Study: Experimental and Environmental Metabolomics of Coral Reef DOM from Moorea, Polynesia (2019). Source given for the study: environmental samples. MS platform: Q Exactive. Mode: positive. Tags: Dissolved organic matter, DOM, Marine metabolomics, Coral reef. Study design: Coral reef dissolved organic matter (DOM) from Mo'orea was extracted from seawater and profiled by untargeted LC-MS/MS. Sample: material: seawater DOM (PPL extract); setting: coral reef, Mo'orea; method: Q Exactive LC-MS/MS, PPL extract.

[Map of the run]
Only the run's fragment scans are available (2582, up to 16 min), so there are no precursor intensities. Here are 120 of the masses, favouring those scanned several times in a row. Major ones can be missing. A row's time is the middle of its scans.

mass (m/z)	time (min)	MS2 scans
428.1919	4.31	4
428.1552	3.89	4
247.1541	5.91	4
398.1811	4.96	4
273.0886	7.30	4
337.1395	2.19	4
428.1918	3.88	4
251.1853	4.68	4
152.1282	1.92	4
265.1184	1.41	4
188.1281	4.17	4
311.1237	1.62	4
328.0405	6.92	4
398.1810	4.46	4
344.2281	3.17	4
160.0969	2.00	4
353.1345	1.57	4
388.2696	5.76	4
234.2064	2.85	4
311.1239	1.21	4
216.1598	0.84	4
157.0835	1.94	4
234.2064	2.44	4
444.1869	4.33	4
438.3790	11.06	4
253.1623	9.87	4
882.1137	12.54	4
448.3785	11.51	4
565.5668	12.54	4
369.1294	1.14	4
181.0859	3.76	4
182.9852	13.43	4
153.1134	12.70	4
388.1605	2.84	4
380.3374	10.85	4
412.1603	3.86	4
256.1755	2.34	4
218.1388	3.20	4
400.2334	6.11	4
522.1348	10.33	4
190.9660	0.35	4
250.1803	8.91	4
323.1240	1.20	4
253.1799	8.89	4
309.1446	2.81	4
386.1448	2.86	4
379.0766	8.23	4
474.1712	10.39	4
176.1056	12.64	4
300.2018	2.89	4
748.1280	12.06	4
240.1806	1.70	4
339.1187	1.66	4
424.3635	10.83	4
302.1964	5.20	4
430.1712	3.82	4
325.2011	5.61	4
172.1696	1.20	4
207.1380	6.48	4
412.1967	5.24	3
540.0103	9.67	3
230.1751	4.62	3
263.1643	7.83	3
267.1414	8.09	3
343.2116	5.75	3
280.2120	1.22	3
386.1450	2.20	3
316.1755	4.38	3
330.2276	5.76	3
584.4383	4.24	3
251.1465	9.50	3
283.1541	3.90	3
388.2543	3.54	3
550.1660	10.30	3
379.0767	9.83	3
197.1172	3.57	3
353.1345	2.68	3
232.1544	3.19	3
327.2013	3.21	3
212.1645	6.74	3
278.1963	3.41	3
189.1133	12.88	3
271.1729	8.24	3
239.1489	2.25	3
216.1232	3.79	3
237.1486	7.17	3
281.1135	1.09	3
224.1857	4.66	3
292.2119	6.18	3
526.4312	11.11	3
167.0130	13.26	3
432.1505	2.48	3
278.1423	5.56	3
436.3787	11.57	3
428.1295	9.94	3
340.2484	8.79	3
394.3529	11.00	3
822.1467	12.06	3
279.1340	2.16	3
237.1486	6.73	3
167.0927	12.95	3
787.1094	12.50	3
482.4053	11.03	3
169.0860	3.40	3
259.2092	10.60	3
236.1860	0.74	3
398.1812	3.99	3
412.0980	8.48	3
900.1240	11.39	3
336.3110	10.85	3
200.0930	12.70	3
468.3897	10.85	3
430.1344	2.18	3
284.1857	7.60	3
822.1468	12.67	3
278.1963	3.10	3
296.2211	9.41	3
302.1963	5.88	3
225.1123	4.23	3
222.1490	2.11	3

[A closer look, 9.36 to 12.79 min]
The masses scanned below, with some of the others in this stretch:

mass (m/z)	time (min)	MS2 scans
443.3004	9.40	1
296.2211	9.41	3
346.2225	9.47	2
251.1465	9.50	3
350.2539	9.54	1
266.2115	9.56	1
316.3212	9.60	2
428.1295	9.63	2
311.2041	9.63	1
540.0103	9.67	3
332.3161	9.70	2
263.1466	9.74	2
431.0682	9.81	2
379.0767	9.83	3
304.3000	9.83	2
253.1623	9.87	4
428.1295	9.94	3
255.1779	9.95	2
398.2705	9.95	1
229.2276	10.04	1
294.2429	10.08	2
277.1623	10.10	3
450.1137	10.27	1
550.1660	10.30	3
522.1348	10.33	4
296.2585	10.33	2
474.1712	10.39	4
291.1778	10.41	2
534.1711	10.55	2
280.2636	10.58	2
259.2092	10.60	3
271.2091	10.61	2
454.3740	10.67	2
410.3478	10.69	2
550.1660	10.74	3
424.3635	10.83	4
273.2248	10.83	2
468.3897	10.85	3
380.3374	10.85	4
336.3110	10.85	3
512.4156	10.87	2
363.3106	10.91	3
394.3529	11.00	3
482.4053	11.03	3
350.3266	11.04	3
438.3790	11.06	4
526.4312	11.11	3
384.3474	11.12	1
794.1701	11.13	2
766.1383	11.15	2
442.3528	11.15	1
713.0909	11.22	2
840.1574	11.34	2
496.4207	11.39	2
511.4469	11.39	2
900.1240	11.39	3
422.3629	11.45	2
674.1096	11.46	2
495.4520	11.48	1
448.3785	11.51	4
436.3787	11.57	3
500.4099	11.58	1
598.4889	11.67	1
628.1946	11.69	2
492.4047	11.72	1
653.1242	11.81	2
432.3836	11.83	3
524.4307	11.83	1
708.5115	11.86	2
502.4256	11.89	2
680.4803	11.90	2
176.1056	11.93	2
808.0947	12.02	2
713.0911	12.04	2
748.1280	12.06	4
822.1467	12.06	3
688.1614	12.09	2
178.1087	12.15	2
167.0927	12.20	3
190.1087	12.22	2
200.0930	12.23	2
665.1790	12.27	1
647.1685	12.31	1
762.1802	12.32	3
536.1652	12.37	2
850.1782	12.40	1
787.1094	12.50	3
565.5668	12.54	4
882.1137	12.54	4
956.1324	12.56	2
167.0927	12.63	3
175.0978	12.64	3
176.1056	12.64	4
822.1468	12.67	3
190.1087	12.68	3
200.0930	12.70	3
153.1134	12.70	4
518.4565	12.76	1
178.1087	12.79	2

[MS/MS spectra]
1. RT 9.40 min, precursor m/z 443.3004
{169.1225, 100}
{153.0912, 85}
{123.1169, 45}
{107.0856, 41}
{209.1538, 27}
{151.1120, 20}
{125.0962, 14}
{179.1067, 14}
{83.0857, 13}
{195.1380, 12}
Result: C24H43O7+; most likely C24H42O7 as [M+H]+. No structure assigned.
Fragment ions:
83.0857 = C6H11+
107.0856 = C8H11+
123.1169 = C9H15+
125.0962 = C8H13O+
151.1120 = C10H15O+
153.0912 = C9H13O2+
169.1225 = C10H17O2+
179.1067 = C11H15O2+
195.1380 = C12H19O2+
209.1538 = C13H21O2+

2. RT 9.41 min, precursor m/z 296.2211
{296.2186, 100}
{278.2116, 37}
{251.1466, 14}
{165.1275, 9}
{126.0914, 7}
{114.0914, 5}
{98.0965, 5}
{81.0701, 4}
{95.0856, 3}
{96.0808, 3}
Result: Precursor loses H2O to 278.2116. Low-mass fragments fit 165.1275 C11H17O+, 126.0914 C7H12NO+, 114.0914 C6H12NO+, 98.0965 C6H12N+, 96.0808 C6H10N+, 95.0856 C7H11+, 81.0701 C6H9+. Formula: undetermined. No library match.

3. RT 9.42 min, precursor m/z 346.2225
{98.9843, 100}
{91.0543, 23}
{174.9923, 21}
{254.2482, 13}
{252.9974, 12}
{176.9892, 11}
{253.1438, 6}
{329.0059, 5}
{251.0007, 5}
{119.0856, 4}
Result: Ion formula C17H32NO6+; adduct and structure open. This scan alone may not settle the call. Much of the strong signal is not assigned to this ion.

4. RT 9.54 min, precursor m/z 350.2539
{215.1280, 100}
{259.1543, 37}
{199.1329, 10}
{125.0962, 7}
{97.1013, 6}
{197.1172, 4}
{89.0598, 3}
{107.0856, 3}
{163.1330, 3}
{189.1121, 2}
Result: Ion formula C17H36NO6+; adduct and structure open. Much of the strong signal is not assigned to this ion.

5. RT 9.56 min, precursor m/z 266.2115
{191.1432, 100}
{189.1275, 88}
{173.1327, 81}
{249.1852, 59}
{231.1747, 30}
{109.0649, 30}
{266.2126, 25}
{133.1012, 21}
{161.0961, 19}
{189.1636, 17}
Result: Ion formula C16H28NO2+; adduct and structure open.
Fragment ions:
109.0649 = C7H9O+
133.1012 = C10H13+
173.1327 = C13H17+
189.1275 = C13H17O+
189.1636 = C14H21+
191.1432 = C13H19O+
231.1747 = C16H23O+
249.1852 = C16H25O2+
266.2126 = C16H28NO2+ (precursor)

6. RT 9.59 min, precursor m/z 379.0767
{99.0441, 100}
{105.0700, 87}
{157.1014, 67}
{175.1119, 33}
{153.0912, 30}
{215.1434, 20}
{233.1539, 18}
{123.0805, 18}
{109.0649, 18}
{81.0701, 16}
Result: Low-mass fragments fit 157.1014 C12H13+, 153.0912 C9H13O2+, 123.0805 C8H11O+, 109.0649 C7H9O+, 105.0700 C8H9+, 99.0441 C5H7O2+, 81.0701 C6H9+. Formula candidates: C16H15N2O9+, score 0.15; C19H20ClO4S+, score 0.12. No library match.

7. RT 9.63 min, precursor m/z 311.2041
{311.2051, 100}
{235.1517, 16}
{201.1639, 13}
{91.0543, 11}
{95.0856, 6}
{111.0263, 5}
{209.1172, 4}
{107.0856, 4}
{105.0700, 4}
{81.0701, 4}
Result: Precursor ion composition C18H31O2S+; no structure assigned.
Fragment ions:
81.0701 = C6H9+
91.0543 = C7H7+
95.0856 = C7H11+
105.0700 = C8H9+
107.0856 = C8H11+
111.0263 = C6H7S+
201.1639 = C15H21+
235.1517 = C15H23S+
311.2051 = C18H31O2S+ (precursor)

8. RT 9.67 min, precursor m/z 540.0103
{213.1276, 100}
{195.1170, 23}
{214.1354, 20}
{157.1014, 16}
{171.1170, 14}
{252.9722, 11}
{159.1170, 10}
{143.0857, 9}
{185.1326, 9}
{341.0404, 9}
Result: Low-mass fragments fit 171.1170 C13H15+, 159.1170 C12H15+, 157.1014 C12H13+, 143.0857 C11H11+. Formula: undetermined. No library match.

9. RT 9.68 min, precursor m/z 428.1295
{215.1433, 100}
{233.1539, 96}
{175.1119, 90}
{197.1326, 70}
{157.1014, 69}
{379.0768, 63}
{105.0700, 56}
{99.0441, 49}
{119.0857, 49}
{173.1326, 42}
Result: Low-mass fragments fit 173.1326 C13H17+, 157.1014 C12H13+, 119.0857 C9H11+, 105.0700 C8H9+, 99.0441 C5H7O2+. Formula candidates: C17H22N3O10+, score 0.45; C20H27ClNO5S+, score 0.08. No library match.

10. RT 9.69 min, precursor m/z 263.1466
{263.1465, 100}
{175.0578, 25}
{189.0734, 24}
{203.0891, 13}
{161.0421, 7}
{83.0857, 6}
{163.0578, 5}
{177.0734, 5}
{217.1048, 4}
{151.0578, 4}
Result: C16H23OS+; most likely C16H22OS as [M+H]+. No structure assigned.
Fragment ions:
83.0857 = C6H11+
151.0578 = C9H11S+
161.0421 = C10H9S+
163.0578 = C10H11S+
175.0578 = C11H11S+
177.0734 = C11H13S+
189.0734 = C12H13S+
203.0891 = C13H15S+
217.1048 = C14H17S+
263.1465 = C16H23OS+ (precursor)
Candidates for C16H22OS [M+H]+, with the chance of each:
CC1(C)CCCC2(C)c3ccccc3S(=O)CC12 (in silico) (0.11)
none of these (0.89)

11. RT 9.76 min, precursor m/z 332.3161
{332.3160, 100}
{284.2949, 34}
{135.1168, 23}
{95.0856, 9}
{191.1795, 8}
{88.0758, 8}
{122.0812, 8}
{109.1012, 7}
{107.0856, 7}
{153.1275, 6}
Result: Tentative composition C19H42NO3+. This scan alone may not settle the call.
Fragment ions:
88.0758 = C4H10NO+
95.0856 = C7H11+
107.0856 = C8H11+
109.1012 = C8H13+
122.0812 = C4H12NO3+
135.1168 = C10H15+
153.1275 = C10H17O+
284.2949 = C18H38NO+
332.3160 = C19H42NO3+ (precursor)

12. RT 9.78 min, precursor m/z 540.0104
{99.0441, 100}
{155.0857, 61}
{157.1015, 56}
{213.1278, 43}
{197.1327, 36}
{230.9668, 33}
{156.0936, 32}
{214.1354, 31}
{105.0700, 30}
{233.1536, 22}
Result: Low-mass fragments fit 157.1015 C12H13+, 155.0857 C12H11+, 105.0700 C8H9+, 99.0441 C5H7O2+. Formula: undetermined. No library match.

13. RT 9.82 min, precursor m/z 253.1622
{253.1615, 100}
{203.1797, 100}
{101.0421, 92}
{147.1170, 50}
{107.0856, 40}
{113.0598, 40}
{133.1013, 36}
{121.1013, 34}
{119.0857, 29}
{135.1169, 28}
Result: Tentative composition C15H25OS+. This scan alone may not settle the call.
Fragment ions:
101.0421 = C5H9S+
107.0856 = C8H11+
119.0857 = C9H11+
133.1013 = C10H13+
135.1169 = C10H15+
147.1170 = C11H15+
203.1797 = C15H23+
253.1615 = C15H25OS+ (precursor)

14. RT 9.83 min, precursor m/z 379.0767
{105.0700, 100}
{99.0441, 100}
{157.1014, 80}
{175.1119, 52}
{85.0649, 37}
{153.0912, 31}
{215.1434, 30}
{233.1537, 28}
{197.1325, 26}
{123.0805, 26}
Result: Low-mass fragments fit 157.1014 C12H13+, 153.0912 C9H13O2+, 123.0805 C8H11O+, 105.0700 C8H9+, 99.0441 C5H7O2+, 85.0649 C5H9O+. Formula candidates: C16H20BrN4O2+, score 0.47; C16H15N2O9+, score 0.20; C19H20ClO4S+, score 0.12. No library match.

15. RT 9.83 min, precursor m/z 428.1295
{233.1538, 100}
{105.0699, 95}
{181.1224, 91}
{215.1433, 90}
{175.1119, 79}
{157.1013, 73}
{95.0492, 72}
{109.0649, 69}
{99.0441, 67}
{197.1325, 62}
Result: Low-mass fragments fit 157.1013 C12H13+, 109.0649 C7H9O+, 105.0699 C8H9+, 99.0441 C5H7O2+, 95.0492 C6H7O+. Formula candidates: C17H22N3O10+, score 0.35. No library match.

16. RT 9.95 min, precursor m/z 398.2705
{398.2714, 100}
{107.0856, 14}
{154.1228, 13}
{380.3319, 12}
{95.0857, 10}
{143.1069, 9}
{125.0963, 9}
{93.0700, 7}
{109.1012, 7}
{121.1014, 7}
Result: Low-mass fragments fit 154.1228 C9H16NO+, 143.1069 C8H15O2+, 125.0963 C8H13O+, 109.1012 C8H13+, 107.0856 C8H11+, 95.0857 C7H11+, 93.0700 C7H9+. Formula: undetermined. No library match.

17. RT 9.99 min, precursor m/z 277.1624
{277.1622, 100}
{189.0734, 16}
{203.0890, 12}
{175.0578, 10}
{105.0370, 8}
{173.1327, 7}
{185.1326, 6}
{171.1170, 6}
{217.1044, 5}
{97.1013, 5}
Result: Tentative composition C17H25OS+. This scan alone may not settle the call.
Fragment ions:
97.1013 = C7H13+
105.0370 = C4H9OS+
171.1170 = C13H15+
173.1327 = C13H17+
175.0578 = C11H11S+
185.1326 = C14H17+
189.0734 = C12H13S+
203.0890 = C13H15S+
217.1044 = C14H17S+
277.1622 = C17H25OS+ (precursor)

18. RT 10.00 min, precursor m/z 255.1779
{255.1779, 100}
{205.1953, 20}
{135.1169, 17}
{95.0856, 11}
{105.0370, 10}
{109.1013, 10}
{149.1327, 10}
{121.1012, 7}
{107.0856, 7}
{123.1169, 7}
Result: Tentative composition C15H27OS+.
Fragment ions:
95.0856 = C7H11+
105.0370 = C4H9OS+
107.0856 = C8H11+
109.1013 = C8H13+
123.1169 = C9H15+
135.1169 = C10H15+
149.1327 = C11H17+
205.1953 = C15H25+
255.1779 = C15H27OS+ (precursor)

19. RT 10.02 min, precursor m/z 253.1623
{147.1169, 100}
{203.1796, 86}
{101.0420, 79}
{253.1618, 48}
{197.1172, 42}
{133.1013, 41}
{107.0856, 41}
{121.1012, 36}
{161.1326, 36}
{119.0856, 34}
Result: Tentative composition C15H25OS+. This scan alone may not settle the call.
Fragment ions:
101.0420 = C5H9S+
107.0856 = C8H11+
119.0856 = C9H11+
133.1013 = C10H13+
147.1169 = C11H15+
161.1326 = C12H17+
203.1796 = C15H23+
253.1618 = C15H25OS+ (precursor)

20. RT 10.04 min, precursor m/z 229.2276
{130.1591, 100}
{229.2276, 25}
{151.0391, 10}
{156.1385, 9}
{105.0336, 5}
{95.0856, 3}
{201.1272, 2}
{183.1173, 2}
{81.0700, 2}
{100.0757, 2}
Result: C13H29N2O+; most likely C13H28N2O as [M+H]+. No structure assigned.
Fragment ions:
130.1591 = C8H20N+
156.1385 = C9H18NO+
229.2276 = C13H29N2O+ (precursor)
Candidates for C13H28N2O [M+H]+, with the chance of each:
1,1,3-tributylurea, CCCCNC(=O)N(CCCC)CCCC (0.22)
none of these (0.78)

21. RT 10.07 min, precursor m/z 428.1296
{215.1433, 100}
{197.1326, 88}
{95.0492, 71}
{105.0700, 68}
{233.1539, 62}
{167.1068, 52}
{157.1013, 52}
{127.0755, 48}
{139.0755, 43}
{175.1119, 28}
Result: Formula candidates: C17H22N3O10+, score 0.77; C26H19FNO4+, score 0.18. If right, neutral C17H21N3O10, [M+H]+. Assuming C17H22N3O10+: assigned product ions: 233.1539 C15H21O2+, 215.1433 C15H19O+, 197.1326 C15H17+, 175.1119 C12H15O+, 167.1068 C10H15O2+, 157.1013 C12H13+, 139.0755 C8H11O2+, 127.0755 C7H11O2+, 105.0700 C8H9+, 95.0492 C6H7O+. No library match.

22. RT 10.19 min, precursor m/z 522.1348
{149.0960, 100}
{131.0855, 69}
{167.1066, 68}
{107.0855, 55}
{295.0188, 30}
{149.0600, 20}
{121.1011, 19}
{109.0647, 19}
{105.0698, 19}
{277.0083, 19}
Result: Low-mass fragments fit 149.0960 C10H13O+, 131.0855 C10H11+, 109.0647 C7H9O+, 107.0855 C8H11+, 105.0698 C8H9+. Formula candidates: C18H30NNaO13P+, score 0.17. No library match.

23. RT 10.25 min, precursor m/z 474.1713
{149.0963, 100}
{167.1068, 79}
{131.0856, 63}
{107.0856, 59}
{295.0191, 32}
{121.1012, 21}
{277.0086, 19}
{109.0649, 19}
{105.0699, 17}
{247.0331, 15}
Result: Low-mass fragments fit 167.1068 C10H15O2+, 149.0963 C10H13O+, 131.0856 C10H11+, 109.0649 C7H9O+, 107.0856 C8H11+, 105.0699 C8H9+. Formula: undetermined. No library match.

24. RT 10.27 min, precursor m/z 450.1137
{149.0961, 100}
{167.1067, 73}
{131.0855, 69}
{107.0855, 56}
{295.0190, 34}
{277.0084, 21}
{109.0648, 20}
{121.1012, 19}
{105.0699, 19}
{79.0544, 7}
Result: Low-mass fragments fit 167.1067 C10H15O2+, 149.0961 C10H13O+, 131.0855 C10H11+, 109.0648 C7H9O+, 107.0855 C8H11+, 105.0699 C8H9+, 79.0544 C6H7+. Formula candidates: C28H17FNO4+, score 0.16; C22H25ClNO5S+, score 0.14. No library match.

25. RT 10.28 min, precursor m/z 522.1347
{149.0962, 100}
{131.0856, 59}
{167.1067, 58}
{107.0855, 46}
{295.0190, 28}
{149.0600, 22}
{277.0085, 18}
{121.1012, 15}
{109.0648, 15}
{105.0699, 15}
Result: Low-mass fragments fit 167.1067 C10H15O2+, 149.0962 C10H13O+, 131.0856 C10H11+, 109.0648 C7H9O+, 107.0855 C8H11+, 105.0699 C8H9+. Formula candidates: C18H30NNaO13P+, score 0.20. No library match.

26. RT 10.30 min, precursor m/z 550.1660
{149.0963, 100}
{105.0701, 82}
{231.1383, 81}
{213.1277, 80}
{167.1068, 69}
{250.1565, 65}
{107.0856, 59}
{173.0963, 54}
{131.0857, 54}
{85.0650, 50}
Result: Low-mass fragments fit 167.1068 C10H15O2+, 149.0963 C10H13O+, 131.0857 C10H11+, 107.0856 C8H11+, 105.0701 C8H9+, 85.0650 C5H9O+. Formula: undetermined. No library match.

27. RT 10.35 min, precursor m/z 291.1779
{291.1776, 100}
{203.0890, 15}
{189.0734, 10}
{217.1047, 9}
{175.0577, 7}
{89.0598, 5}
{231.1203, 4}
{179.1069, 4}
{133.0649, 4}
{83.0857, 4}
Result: Tentative composition C18H27OS+.
Fragment ions:
83.0857 = C6H11+
133.0649 = C9H9O+
175.0577 = C11H11S+
189.0734 = C12H13S+
203.0890 = C13H15S+
217.1047 = C14H17S+
231.1203 = C15H19S+
291.1776 = C18H27OS+ (precursor)

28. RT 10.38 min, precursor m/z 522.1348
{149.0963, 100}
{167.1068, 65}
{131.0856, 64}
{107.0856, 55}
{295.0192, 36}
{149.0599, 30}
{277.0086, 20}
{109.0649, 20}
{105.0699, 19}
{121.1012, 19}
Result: Low-mass fragments fit 167.1068 C10H15O2+, 149.0963 C10H13O+, 131.0856 C10H11+, 109.0649 C7H9O+, 107.0856 C8H11+, 105.0699 C8H9+. Formula candidates: C18H30NNaO13P+, score 0.22. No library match.

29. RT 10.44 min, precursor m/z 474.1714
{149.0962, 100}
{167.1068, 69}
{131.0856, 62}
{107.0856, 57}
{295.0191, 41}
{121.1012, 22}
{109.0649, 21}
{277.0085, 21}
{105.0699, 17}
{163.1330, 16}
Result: Low-mass fragments fit 167.1068 C10H15O2+, 163.1330 C8H19O3+, 149.0962 C10H13O+, 131.0856 C10H11+, 109.0649 C7H9O+, 107.0856 C8H11+, 105.0699 C8H9+. Formula: undetermined. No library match.

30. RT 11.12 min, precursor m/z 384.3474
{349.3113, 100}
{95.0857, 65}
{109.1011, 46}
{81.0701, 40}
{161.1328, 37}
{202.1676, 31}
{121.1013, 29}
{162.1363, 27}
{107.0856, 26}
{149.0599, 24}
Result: Tentative composition C23H46NO3+.
Fragment ions:
81.0701 = C6H9+
95.0857 = C7H11+
107.0856 = C8H11+
109.1011 = C8H13+
161.1328 = C12H17+
349.3113 = C23H41O2+

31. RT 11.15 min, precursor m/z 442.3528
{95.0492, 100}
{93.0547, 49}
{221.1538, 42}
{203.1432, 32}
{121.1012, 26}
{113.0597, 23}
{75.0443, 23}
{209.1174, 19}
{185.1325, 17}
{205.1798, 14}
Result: C25H48NO5+; most likely C25H44O5 as [M+NH4]+. No structure assigned.
Fragment ions:
75.0443 = C3H7O2+
93.0547 = C3H9O3+
95.0492 = C6H7O+
113.0597 = C6H9O2+
185.1325 = C14H17+
203.1432 = C14H19O+
205.1798 = C11H25O3+
209.1174 = C12H17O3+
221.1538 = C14H21O2+

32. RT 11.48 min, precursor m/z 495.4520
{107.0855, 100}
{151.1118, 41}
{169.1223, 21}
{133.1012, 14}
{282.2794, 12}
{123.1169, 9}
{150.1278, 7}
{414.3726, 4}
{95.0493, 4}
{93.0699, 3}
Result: Ion formula C30H59N2O3+; adduct and structure open. This ion alone may not settle the call.
Fragment ions:
107.0855 = C8H11+
123.1169 = C9H15+
133.1012 = C10H13+
150.1278 = C10H16N+
151.1118 = C10H15O+
169.1223 = C10H17O2+
282.2794 = C18H36NO+

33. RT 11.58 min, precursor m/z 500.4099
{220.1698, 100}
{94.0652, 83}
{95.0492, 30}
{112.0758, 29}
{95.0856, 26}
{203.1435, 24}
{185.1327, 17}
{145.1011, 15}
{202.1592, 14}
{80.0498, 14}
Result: Ion formula C32H54NO3+; adduct and structure open.
Fragment ions:
80.0498 = C5H6N+
94.0652 = C6H8N+
95.0492 = C6H7O+
95.0856 = C7H11+
112.0758 = C6H10NO+
145.1011 = C11H13+
185.1327 = C14H17+
202.1592 = C14H20N+
203.1435 = C14H19O+
220.1698 = C14H22NO+

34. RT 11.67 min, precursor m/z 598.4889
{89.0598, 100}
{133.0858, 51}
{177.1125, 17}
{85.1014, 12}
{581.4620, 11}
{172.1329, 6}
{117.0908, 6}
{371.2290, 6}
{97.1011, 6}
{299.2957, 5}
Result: Ion formula C31H68NO9+; adduct and structure open.
Fragment ions:
85.1014 = C6H13+
97.1011 = C7H13+
117.0908 = C6H13O2+
172.1329 = C9H18NO2+
581.4620 = C31H65O9+

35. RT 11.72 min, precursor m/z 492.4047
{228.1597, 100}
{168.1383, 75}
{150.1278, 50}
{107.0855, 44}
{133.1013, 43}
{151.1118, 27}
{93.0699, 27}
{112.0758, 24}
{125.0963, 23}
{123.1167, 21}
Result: Ion formula C30H54NO4+; adduct and structure open.
Fragment ions:
93.0699 = C7H9+
107.0855 = C8H11+
112.0758 = C6H10NO+
123.1167 = C9H15+
125.0963 = C8H13O+
133.1013 = C10H13+
150.1278 = C10H16N+
151.1118 = C10H15O+
168.1383 = C10H18NO+
228.1597 = C12H22NO3+

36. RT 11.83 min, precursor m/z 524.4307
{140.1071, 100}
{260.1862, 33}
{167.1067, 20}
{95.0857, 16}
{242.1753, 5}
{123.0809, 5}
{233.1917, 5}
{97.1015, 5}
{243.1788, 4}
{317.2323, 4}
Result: Ion formula C31H58NO5+; adduct and structure open.
Fragment ions:
95.0857 = C7H11+
97.1015 = C7H13+
123.0809 = C8H11O+
140.1071 = C8H14NO+
167.1067 = C10H15O2+
242.1753 = C13H24NO3+
260.1862 = C13H26NO4+

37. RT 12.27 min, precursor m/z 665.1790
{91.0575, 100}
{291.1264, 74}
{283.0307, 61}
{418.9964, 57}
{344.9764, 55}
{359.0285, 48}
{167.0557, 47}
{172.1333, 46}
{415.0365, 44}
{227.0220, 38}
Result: Low-mass fragments fit 172.1333 C9H18NO2+. Formula: undetermined. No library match.

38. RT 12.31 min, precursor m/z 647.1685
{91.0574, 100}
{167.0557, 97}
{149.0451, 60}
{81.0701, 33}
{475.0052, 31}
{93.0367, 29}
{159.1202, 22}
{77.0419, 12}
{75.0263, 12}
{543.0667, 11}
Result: Precursor ion composition C32H26F3N6O4S+; no structure assigned.
Fragment ions:
75.0263 = C3H7S+
77.0419 = C3H9S+
81.0701 = C6H9+
91.0574 = C4H11S+
93.0367 = C3H9OS+
149.0451 = C6H5N4O+
167.0557 = C6H7N4O2+

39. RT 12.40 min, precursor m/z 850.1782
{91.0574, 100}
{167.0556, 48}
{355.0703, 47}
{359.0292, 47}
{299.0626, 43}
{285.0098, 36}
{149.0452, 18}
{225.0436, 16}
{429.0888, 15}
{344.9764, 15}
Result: Likely siloxane background ion.

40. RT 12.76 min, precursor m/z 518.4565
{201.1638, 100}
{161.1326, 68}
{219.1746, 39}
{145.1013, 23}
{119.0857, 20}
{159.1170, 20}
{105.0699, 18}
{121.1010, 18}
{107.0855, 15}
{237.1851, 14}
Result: Tentative composition C33H60NO3+.
Fragment ions:
105.0699 = C8H9+
107.0855 = C8H11+
119.0857 = C9H11+
145.1013 = C11H13+
159.1170 = C12H15+
161.1326 = C12H17+
201.1638 = C15H21+
219.1746 = C15H23O+
237.1851 = C15H25O2+

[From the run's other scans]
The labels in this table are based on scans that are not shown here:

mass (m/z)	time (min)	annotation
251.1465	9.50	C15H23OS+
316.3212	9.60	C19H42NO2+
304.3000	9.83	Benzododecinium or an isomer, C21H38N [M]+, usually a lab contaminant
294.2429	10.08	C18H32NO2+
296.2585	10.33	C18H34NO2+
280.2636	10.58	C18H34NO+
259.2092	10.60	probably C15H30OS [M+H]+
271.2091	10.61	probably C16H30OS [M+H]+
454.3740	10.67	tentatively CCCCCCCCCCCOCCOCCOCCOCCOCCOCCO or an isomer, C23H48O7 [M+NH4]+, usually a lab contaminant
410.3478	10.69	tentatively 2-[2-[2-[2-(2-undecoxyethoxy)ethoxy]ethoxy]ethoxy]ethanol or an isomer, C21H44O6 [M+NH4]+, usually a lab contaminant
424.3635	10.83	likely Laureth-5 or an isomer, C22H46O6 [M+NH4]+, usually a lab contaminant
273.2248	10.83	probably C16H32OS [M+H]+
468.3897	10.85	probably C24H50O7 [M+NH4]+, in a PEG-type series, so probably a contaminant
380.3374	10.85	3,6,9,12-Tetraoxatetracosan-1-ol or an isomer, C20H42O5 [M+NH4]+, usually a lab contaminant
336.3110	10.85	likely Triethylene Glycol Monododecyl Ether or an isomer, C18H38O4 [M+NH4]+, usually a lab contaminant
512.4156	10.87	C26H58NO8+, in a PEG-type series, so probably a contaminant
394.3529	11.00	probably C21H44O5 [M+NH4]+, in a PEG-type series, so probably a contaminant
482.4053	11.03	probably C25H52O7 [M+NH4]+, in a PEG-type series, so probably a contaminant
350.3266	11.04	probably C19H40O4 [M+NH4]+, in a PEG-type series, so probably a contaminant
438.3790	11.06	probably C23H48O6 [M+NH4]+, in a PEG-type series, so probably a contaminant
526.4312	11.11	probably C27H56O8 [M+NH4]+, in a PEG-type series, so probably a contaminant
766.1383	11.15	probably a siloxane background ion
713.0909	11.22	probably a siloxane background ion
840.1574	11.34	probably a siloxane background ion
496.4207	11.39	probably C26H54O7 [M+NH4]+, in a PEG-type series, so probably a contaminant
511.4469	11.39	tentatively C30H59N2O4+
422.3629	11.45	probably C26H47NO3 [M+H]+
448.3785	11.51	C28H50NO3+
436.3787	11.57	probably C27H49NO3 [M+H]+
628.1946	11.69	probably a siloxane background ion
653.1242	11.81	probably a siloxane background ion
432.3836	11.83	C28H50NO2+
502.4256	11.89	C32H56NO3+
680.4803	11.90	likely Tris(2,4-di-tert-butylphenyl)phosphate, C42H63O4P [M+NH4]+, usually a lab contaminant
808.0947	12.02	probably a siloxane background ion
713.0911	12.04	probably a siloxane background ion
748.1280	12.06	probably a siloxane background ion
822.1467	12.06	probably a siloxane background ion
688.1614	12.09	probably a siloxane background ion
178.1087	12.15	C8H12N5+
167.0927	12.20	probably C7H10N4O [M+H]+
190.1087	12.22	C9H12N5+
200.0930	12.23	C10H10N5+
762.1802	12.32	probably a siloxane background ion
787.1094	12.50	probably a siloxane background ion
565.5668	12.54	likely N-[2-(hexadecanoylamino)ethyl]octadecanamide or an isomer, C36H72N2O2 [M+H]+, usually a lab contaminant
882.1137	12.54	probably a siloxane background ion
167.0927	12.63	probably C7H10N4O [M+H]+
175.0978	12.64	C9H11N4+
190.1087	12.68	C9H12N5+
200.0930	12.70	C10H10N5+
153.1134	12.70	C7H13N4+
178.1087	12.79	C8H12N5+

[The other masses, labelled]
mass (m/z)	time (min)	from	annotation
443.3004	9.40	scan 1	probably C24H42O7 [M+H]+
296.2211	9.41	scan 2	unassigned
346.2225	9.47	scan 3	probably C17H32NO6+ (the spectrum may be mixed)
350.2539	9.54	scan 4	probably C17H36NO6+ (the spectrum may be mixed)
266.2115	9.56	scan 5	C16H28NO2+
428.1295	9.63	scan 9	unassigned
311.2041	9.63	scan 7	C18H31O2S+
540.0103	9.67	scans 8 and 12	unassigned
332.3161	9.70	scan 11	tentatively C19H42NO3+
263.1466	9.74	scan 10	probably C16H22OS [M+H]+
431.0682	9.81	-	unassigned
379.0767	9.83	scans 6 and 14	unassigned
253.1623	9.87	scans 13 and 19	tentatively C15H25OS+
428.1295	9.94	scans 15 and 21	unassigned
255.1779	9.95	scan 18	tentatively C15H27OS+
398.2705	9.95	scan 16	unassigned
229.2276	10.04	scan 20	probably C13H28N2O [M+H]+
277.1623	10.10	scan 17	tentatively C17H25OS+
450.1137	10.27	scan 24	unassigned
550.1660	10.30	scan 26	unassigned
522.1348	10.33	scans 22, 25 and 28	unassigned
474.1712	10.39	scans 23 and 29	unassigned
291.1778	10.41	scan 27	tentatively C18H27OS+
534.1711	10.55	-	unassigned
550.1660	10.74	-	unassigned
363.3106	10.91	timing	probably [M+H]+ of the molecule that gives 380.3374 (3,6,9,12-Tetraoxatetracosan-1-ol or an isomer), usually a lab contaminant
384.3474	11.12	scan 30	tentatively C23H46NO3+
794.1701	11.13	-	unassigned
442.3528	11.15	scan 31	probably C25H44O5 [M+NH4]+
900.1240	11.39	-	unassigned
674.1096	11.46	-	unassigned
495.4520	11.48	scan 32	probably C30H59N2O3+
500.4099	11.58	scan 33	C32H54NO3+
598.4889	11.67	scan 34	C31H68NO9+
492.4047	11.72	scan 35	C30H54NO4+
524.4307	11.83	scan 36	C31H58NO5+
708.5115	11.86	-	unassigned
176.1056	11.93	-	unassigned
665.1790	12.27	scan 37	unassigned
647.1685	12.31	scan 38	C32H26F3N6O4S+
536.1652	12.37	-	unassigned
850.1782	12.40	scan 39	probably a siloxane background ion
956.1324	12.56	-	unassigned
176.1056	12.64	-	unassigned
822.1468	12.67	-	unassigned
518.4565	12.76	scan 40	tentatively C33H60NO3+

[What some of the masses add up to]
- At 10.85 min, 2 masses probably come from one molecule, 3,6,9,12-Tetraoxatetracosan-1-ol or an isomer (C20H42O5), usually a lab contaminant: 380.3374 [M+NH4]+ and 363.3106 [M+H]+.